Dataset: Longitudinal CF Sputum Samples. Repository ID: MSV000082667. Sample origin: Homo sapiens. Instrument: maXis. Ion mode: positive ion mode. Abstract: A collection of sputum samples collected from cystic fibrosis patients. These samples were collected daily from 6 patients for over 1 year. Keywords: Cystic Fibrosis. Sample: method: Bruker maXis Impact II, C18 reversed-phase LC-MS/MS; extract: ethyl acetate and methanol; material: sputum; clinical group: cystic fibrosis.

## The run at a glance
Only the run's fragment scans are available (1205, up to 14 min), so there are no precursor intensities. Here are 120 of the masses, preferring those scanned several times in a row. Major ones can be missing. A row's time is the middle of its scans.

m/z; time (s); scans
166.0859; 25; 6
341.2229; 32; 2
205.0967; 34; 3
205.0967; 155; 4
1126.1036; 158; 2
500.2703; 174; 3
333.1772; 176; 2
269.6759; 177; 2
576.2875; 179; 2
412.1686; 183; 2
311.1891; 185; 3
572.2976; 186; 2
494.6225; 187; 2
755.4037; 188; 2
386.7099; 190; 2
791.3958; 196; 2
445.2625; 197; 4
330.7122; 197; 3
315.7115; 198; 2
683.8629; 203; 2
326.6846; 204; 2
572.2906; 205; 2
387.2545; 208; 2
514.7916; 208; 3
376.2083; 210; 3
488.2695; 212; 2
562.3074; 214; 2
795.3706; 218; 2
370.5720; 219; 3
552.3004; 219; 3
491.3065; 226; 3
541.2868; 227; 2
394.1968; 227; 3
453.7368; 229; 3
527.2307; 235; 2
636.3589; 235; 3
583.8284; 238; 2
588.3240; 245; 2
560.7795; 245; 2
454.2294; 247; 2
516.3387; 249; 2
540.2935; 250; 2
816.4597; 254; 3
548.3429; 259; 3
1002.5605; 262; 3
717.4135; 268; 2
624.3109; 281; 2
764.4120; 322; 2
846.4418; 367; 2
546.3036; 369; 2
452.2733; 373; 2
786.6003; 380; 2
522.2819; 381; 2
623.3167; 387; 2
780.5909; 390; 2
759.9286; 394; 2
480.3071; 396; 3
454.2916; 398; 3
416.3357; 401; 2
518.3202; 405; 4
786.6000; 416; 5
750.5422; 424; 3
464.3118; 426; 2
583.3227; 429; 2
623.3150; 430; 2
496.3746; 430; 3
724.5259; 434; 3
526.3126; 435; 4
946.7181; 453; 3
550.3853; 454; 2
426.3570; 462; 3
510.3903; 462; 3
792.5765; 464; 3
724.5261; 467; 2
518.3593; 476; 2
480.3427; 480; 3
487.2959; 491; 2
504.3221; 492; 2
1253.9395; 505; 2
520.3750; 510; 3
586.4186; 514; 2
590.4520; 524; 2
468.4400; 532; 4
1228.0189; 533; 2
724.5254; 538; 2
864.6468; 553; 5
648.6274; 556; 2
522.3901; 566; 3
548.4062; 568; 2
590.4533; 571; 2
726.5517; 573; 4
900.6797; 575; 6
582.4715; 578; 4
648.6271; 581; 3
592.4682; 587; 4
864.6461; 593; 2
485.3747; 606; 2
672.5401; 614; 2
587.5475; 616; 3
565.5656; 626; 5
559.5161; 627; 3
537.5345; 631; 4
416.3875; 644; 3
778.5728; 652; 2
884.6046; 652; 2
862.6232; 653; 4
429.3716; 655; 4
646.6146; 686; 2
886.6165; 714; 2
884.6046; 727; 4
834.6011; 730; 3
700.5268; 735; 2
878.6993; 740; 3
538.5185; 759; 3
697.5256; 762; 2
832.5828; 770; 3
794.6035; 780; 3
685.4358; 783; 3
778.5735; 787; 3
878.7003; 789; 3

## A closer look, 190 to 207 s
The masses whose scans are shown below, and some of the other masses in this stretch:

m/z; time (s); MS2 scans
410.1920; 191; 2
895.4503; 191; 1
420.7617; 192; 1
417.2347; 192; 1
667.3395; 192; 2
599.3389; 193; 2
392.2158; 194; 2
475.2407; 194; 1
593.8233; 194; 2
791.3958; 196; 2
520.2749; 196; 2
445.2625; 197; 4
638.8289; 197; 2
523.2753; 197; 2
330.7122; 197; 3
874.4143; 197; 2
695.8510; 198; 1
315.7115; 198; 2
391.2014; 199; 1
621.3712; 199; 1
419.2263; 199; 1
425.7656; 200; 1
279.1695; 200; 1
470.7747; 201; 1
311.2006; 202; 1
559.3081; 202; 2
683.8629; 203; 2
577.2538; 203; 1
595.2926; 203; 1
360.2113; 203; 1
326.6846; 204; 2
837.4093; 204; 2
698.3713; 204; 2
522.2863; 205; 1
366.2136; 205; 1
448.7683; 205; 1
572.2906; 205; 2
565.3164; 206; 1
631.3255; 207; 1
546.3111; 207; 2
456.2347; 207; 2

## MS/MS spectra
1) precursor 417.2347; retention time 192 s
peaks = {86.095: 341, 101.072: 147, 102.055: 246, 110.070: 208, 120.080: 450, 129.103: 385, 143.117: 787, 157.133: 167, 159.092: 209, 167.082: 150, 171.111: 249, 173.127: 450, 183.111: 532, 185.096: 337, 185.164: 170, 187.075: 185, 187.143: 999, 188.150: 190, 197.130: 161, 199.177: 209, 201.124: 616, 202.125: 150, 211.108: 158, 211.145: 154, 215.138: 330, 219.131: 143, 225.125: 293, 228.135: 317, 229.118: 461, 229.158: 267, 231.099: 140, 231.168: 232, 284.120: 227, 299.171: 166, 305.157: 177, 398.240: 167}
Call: By mass alone: 167.082 C8H11N2O2+, 159.092 C10H11N2+, 120.080 C8H10N+, 102.055 C4H8NO2+.

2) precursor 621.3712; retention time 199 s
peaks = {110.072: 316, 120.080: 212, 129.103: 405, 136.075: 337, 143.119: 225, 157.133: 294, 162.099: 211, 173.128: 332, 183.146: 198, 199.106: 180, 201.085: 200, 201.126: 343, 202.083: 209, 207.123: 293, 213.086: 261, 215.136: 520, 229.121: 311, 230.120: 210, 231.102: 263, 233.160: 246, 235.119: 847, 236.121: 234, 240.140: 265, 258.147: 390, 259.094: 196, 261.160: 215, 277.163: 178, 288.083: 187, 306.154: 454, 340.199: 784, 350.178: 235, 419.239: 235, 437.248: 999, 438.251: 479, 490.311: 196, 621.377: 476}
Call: Likely formula C29H48N8O7 ([M+H]+, ion C29H49N8O7+). This scan alone may not settle the call.
Peak assignments: m/z 110.072 C5H8N3+ | m/z 120.080 C8H10N+ | m/z 129.103 C6H13N2O+ | m/z 136.075 C8H10NO+ | m/z 157.133 C8H17N2O+ | m/z 173.128 C8H17N2O2+ | m/z 199.106 C7H13N5O2+• | m/z 207.123 C9H19O5+ | m/z 213.086 C7H11N5O3+• | m/z 229.121 C13H15N3O+• | m/z 231.102 C14H15O3+ | m/z 233.160 C9H21N4O3+ | m/z 235.119 C11H15N4O2+ | m/z 258.147 C14H18N4O+• | m/z 259.094 C11H11N6O2+ | m/z 261.160 C15H21N2O2+ | m/z 306.154 C13H24NO7+ | m/z 350.178 C11H24N7O6+ | m/z 419.239 C20H31N6O4+ | m/z 437.248 C15H33N8O7+ | m/z 490.311 C21H42N6O7+• | m/z 621.377 C29H49N8O7+ precursor

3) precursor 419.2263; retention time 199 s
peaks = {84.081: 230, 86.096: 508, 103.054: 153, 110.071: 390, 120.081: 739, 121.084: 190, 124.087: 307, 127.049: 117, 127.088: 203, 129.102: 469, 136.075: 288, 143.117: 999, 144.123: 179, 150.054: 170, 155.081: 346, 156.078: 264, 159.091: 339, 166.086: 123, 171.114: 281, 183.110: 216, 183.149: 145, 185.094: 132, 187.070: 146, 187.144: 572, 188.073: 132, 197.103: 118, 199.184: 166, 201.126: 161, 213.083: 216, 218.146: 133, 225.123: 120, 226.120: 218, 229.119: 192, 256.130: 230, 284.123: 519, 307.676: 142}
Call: By mass alone: 159.091 C10H11N2+, 155.081 C7H11N2O2+, 129.102 C6H13N2O+, 124.087 C6H10N3+, 120.081 C8H10N+, 110.071 C5H8N3+, 103.054 C8H7+, 84.081 C5H10N+.

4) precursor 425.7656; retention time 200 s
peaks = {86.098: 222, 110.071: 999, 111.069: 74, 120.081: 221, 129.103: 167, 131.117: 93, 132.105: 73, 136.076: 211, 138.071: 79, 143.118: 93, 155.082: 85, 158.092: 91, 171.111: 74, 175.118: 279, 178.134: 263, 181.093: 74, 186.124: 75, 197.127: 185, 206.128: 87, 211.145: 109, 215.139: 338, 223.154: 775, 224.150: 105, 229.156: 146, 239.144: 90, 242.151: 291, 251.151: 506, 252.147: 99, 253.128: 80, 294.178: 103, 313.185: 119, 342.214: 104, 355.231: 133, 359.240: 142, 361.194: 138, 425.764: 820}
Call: By mass alone: 143.118 C7H15N2O+, 136.076 C8H10NO+, 129.103 C6H13N2O+, 120.081 C8H10N+, 110.071 C5H8N3+.

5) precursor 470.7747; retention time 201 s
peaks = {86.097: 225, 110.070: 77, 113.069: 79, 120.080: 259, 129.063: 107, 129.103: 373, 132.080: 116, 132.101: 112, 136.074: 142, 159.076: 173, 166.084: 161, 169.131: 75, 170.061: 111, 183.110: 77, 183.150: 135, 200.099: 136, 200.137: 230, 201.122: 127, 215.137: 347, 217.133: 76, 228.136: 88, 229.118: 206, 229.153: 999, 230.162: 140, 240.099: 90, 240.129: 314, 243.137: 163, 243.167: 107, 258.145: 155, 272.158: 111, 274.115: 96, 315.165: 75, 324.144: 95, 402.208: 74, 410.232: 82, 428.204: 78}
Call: By mass alone: 159.076 C6H11N2O3+, 132.080 C9H10N+, 86.097 C5H12N+.

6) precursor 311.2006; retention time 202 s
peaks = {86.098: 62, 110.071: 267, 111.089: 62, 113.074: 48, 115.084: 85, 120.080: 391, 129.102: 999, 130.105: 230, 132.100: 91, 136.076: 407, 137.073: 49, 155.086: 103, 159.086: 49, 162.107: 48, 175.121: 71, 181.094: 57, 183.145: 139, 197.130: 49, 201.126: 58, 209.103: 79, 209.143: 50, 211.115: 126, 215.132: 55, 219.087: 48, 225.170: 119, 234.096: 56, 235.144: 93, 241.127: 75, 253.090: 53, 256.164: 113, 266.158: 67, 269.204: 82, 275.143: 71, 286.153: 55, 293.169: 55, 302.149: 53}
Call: By mass alone: 155.086 C12H11+, 110.071 C5H8N3+.

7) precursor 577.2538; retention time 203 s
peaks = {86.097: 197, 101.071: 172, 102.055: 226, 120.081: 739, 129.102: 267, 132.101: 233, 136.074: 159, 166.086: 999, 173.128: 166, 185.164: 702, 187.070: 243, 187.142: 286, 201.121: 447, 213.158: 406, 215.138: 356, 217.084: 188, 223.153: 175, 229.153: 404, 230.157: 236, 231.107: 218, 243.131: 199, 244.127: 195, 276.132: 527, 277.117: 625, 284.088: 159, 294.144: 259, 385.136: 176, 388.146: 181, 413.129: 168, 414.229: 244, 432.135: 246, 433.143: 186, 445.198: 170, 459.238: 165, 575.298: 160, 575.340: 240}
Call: By mass alone: 173.128 C8H17N2O2+, 102.055 C4H8NO2+, 101.071 C4H9N2O+.

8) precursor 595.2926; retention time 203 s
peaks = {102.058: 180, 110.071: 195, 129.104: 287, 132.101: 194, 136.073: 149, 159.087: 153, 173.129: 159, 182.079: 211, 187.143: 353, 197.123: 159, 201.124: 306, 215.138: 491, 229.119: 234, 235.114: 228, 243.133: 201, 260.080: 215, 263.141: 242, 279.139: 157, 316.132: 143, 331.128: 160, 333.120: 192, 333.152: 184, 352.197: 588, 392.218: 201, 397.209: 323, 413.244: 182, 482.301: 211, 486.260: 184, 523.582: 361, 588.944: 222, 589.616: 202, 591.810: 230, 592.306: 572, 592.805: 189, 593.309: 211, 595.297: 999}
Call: By mass alone: 173.129 C8H17N2O2+, 110.071 C5H8N3+.

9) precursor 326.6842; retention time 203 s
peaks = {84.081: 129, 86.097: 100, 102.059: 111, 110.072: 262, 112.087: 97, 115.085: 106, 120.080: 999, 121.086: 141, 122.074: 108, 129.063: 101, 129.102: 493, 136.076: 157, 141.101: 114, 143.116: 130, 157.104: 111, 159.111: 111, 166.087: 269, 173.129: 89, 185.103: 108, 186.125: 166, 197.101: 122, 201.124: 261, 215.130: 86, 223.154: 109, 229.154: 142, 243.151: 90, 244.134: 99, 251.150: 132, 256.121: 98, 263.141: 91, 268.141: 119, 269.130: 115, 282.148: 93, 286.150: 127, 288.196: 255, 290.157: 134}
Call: By mass alone: 120.080 C8H10N+, 110.072 C5H8N3+, 84.081 C5H10N+.

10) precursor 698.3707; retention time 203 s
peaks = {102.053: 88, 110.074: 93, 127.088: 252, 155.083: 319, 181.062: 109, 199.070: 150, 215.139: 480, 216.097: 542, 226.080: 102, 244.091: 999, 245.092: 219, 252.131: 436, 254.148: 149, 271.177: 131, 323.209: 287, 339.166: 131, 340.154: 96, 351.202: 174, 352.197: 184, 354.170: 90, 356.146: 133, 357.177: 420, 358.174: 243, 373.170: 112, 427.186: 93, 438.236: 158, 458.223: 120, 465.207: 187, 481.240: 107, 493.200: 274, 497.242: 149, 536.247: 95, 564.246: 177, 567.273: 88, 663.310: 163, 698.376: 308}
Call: Ion formula probably C31H52N7O11+. This scan alone may not settle the call.
Peak assignments: m/z 199.070 C6H9N5O3+• | m/z 215.139 C10H19N2O3+ | m/z 216.097 C8H14N3O4+ | m/z 244.091 C7H12N6O4+• | m/z 271.177 C12H23N4O3+ | m/z 323.209 C18H29NO4+• | m/z 340.154 C20H22NO4+ | m/z 357.177 C15H25N4O6+ | m/z 458.223 C19H32N5O8+ | m/z 465.207 C19H33N2O11+ | m/z 493.200 C18H31N5O11+• | m/z 698.376 C31H52N7O11+ precursor

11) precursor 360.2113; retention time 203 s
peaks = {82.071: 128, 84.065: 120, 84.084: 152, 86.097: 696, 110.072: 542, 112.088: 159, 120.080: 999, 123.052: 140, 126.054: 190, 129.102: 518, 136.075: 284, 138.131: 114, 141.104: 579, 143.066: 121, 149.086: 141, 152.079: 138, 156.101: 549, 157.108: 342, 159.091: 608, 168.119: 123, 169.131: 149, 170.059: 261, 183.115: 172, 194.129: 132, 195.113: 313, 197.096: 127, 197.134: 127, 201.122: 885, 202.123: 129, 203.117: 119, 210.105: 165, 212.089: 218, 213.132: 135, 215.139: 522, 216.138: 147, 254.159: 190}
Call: Ion formula probably C16H30N3O6+. This scan alone may not settle the call.
Structure candidates for C16H29N3O6 [M+H]+, most likely first: Asp-Ile-Leu, CCC(C)C(NC(=O)C(N)CC(=O)O)C(=O)NC(CC(C)C)C(=O)O (9%) | Asp-Leu-Leu, CC(C)CC(NC(=O)C(CC(C)C)NC(=O)C(N)CC(=O)O)C(=O)O (7%) | Asp-Ile-Ile, CCC(C)C(NC(=O)C(NC(=O)C(N)CC(=O)O)C(C)CC)C(=O)O (6%) | Leu-Asp-Leu, CC(C)CC(N)C(=O)NC(CC(=O)O)C(=O)NC(CC(C)C)C(=O)O (5%) | other (73%)
Peak assignments: m/z 86.097 C5H12N+ | m/z 110.072 C5H8N3+ | m/z 120.080 C8H10N+ | m/z 126.054 C6H8NO2+ | m/z 129.102 C6H13N2O+ | m/z 156.101 C8H14NO2+ | m/z 159.091 C10H11N2+ | m/z 194.129 C10H16N3O+ | m/z 195.113 C10H15N2O2+ | m/z 197.096 C14H13O+ | m/z 201.122 C9H17N2O3+ | m/z 202.123 C13H16NO+ | m/z 210.105 C15H14O+• | m/z 215.139 C10H19N2O3+ | m/z 216.138 C14H18NO+ | m/z 254.159 C10H24NO6+

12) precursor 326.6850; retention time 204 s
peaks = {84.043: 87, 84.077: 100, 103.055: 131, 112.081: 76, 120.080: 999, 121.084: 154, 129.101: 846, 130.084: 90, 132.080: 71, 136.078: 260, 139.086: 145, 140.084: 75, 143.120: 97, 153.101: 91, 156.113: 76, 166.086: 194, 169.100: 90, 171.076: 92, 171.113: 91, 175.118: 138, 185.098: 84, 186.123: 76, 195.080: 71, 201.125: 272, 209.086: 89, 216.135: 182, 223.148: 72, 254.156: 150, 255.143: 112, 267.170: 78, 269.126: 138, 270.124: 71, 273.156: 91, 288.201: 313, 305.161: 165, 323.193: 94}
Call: By mass alone: 103.055 C8H7+.

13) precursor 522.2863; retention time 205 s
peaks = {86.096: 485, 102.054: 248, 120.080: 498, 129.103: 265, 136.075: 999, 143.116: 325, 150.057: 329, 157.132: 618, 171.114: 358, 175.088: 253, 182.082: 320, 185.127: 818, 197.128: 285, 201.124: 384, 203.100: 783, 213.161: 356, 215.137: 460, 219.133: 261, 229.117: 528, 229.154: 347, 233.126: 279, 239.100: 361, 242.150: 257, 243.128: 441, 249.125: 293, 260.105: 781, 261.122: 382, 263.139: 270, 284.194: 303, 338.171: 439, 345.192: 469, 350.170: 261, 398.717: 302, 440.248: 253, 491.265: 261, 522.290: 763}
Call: By mass alone: 120.080 C8H10N+, 86.096 C5H12N+.

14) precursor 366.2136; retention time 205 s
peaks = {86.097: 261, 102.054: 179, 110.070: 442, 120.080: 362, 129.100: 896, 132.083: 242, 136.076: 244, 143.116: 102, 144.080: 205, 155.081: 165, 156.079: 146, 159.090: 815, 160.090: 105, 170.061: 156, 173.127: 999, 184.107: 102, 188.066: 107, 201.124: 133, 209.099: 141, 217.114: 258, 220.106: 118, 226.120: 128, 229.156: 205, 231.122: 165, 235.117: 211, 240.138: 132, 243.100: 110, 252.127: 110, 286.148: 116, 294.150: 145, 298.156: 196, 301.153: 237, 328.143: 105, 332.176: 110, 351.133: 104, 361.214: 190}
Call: By mass alone: 136.076 C8H10NO+, 102.054 C4H8NO2+, 86.097 C5H12N+.

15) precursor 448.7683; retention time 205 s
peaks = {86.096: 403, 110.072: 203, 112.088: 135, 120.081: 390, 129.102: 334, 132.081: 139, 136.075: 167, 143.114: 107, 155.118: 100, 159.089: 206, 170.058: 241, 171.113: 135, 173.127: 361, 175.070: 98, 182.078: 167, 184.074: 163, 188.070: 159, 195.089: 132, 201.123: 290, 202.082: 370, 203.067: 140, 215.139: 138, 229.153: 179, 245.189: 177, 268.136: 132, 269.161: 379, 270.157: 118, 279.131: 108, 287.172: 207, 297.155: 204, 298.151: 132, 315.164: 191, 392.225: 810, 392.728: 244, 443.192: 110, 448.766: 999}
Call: By mass alone: 171.113 C8H15N2O2+, 155.118 C8H15N2O+, 136.075 C8H10NO+, 132.081 C9H10N+, 129.102 C6H13N2O+, 120.081 C8H10N+, 110.072 C5H8N3+, 86.096 C5H12N+.

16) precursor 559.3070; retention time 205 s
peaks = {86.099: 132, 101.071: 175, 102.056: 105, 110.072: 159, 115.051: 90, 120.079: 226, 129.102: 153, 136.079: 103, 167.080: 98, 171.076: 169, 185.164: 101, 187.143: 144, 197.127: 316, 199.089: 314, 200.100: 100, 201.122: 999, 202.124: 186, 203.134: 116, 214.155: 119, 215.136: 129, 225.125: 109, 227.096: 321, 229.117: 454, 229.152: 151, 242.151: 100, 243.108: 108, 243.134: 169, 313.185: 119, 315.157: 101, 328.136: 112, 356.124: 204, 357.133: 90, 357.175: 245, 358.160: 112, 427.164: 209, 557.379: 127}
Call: Ion formula probably C24H43N6O9+. This scan alone may not settle the call.
Peak assignments: m/z 101.071 C4H9N2O+ | m/z 110.072 C5H8N3+ | m/z 115.051 C4H7N2O2+ | m/z 129.102 C6H13N2O+ | m/z 171.076 C7H11N2O3+ | m/z 185.164 C10H21N2O+ | m/z 197.127 C8H15N5O+• | m/z 214.155 C10H20N3O2+ | m/z 225.125 C14H15N3+• | m/z 229.117 C10H17N2O4+ | m/z 243.134 C11H19N2O4+ | m/z 313.185 C13H29O8+ | m/z 328.136 C10H22N3O9+ | m/z 358.160 C15H24N3O7+

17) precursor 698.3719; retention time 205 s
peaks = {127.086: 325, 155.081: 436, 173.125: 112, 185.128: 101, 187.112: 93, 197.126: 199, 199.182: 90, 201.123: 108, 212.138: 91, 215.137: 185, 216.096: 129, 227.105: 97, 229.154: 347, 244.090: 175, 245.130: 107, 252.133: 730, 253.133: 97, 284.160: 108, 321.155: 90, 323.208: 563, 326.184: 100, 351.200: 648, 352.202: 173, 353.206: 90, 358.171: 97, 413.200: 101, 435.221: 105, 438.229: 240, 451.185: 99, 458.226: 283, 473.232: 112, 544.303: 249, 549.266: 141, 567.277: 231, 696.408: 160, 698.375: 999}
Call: Likely formula C31H51N7O11 ([M+H]+, ion C31H52N7O11+).
Peak assignments: m/z 127.086 C6H11N2O+ | m/z 155.081 C7H11N2O2+ | m/z 185.128 C9H17N2O2+ | m/z 187.112 C13H15O+ | m/z 201.123 C9H17N2O3+ | m/z 212.138 C8H16N6O+• | m/z 216.096 C6H12N6O3+• | m/z 229.154 C11H21N2O3+ | m/z 252.133 C10H16N6O2+• | m/z 284.160 C13H22N3O4+ | m/z 323.208 C16H27N4O3+ | m/z 435.221 C20H35O10+ | m/z 438.229 C15H32N7O8+ | m/z 544.303 C29H42N3O7+ | m/z 549.266 C25H37N6O8+ | m/z 567.277 C25H39N6O9+ | m/z 698.375 C31H52N7O11+ precursor

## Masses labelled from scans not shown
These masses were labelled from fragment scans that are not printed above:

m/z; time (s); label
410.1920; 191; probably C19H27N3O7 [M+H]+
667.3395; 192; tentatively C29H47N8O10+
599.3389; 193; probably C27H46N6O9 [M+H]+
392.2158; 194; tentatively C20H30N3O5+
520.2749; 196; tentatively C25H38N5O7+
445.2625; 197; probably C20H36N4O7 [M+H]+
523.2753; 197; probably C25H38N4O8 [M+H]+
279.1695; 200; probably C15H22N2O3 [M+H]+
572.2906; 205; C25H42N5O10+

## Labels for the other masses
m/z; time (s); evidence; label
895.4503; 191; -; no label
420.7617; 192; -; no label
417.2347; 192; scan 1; no label
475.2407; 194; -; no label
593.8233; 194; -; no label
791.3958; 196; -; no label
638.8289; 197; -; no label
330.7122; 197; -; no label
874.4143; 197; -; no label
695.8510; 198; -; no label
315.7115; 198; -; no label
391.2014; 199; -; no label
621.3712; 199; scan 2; probably C29H48N8O7 [M+H]+
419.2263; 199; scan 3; no label
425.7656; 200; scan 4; no label
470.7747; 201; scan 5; no label
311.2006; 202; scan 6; no label
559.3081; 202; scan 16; tentatively C24H43N6O9+
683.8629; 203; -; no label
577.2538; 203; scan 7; no label
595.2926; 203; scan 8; no label
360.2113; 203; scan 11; tentatively C16H30N3O6+
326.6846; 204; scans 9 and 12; no label
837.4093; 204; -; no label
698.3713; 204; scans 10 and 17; probably C31H51N7O11 [M+H]+
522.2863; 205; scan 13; no label
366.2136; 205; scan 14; no label
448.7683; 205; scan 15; no label
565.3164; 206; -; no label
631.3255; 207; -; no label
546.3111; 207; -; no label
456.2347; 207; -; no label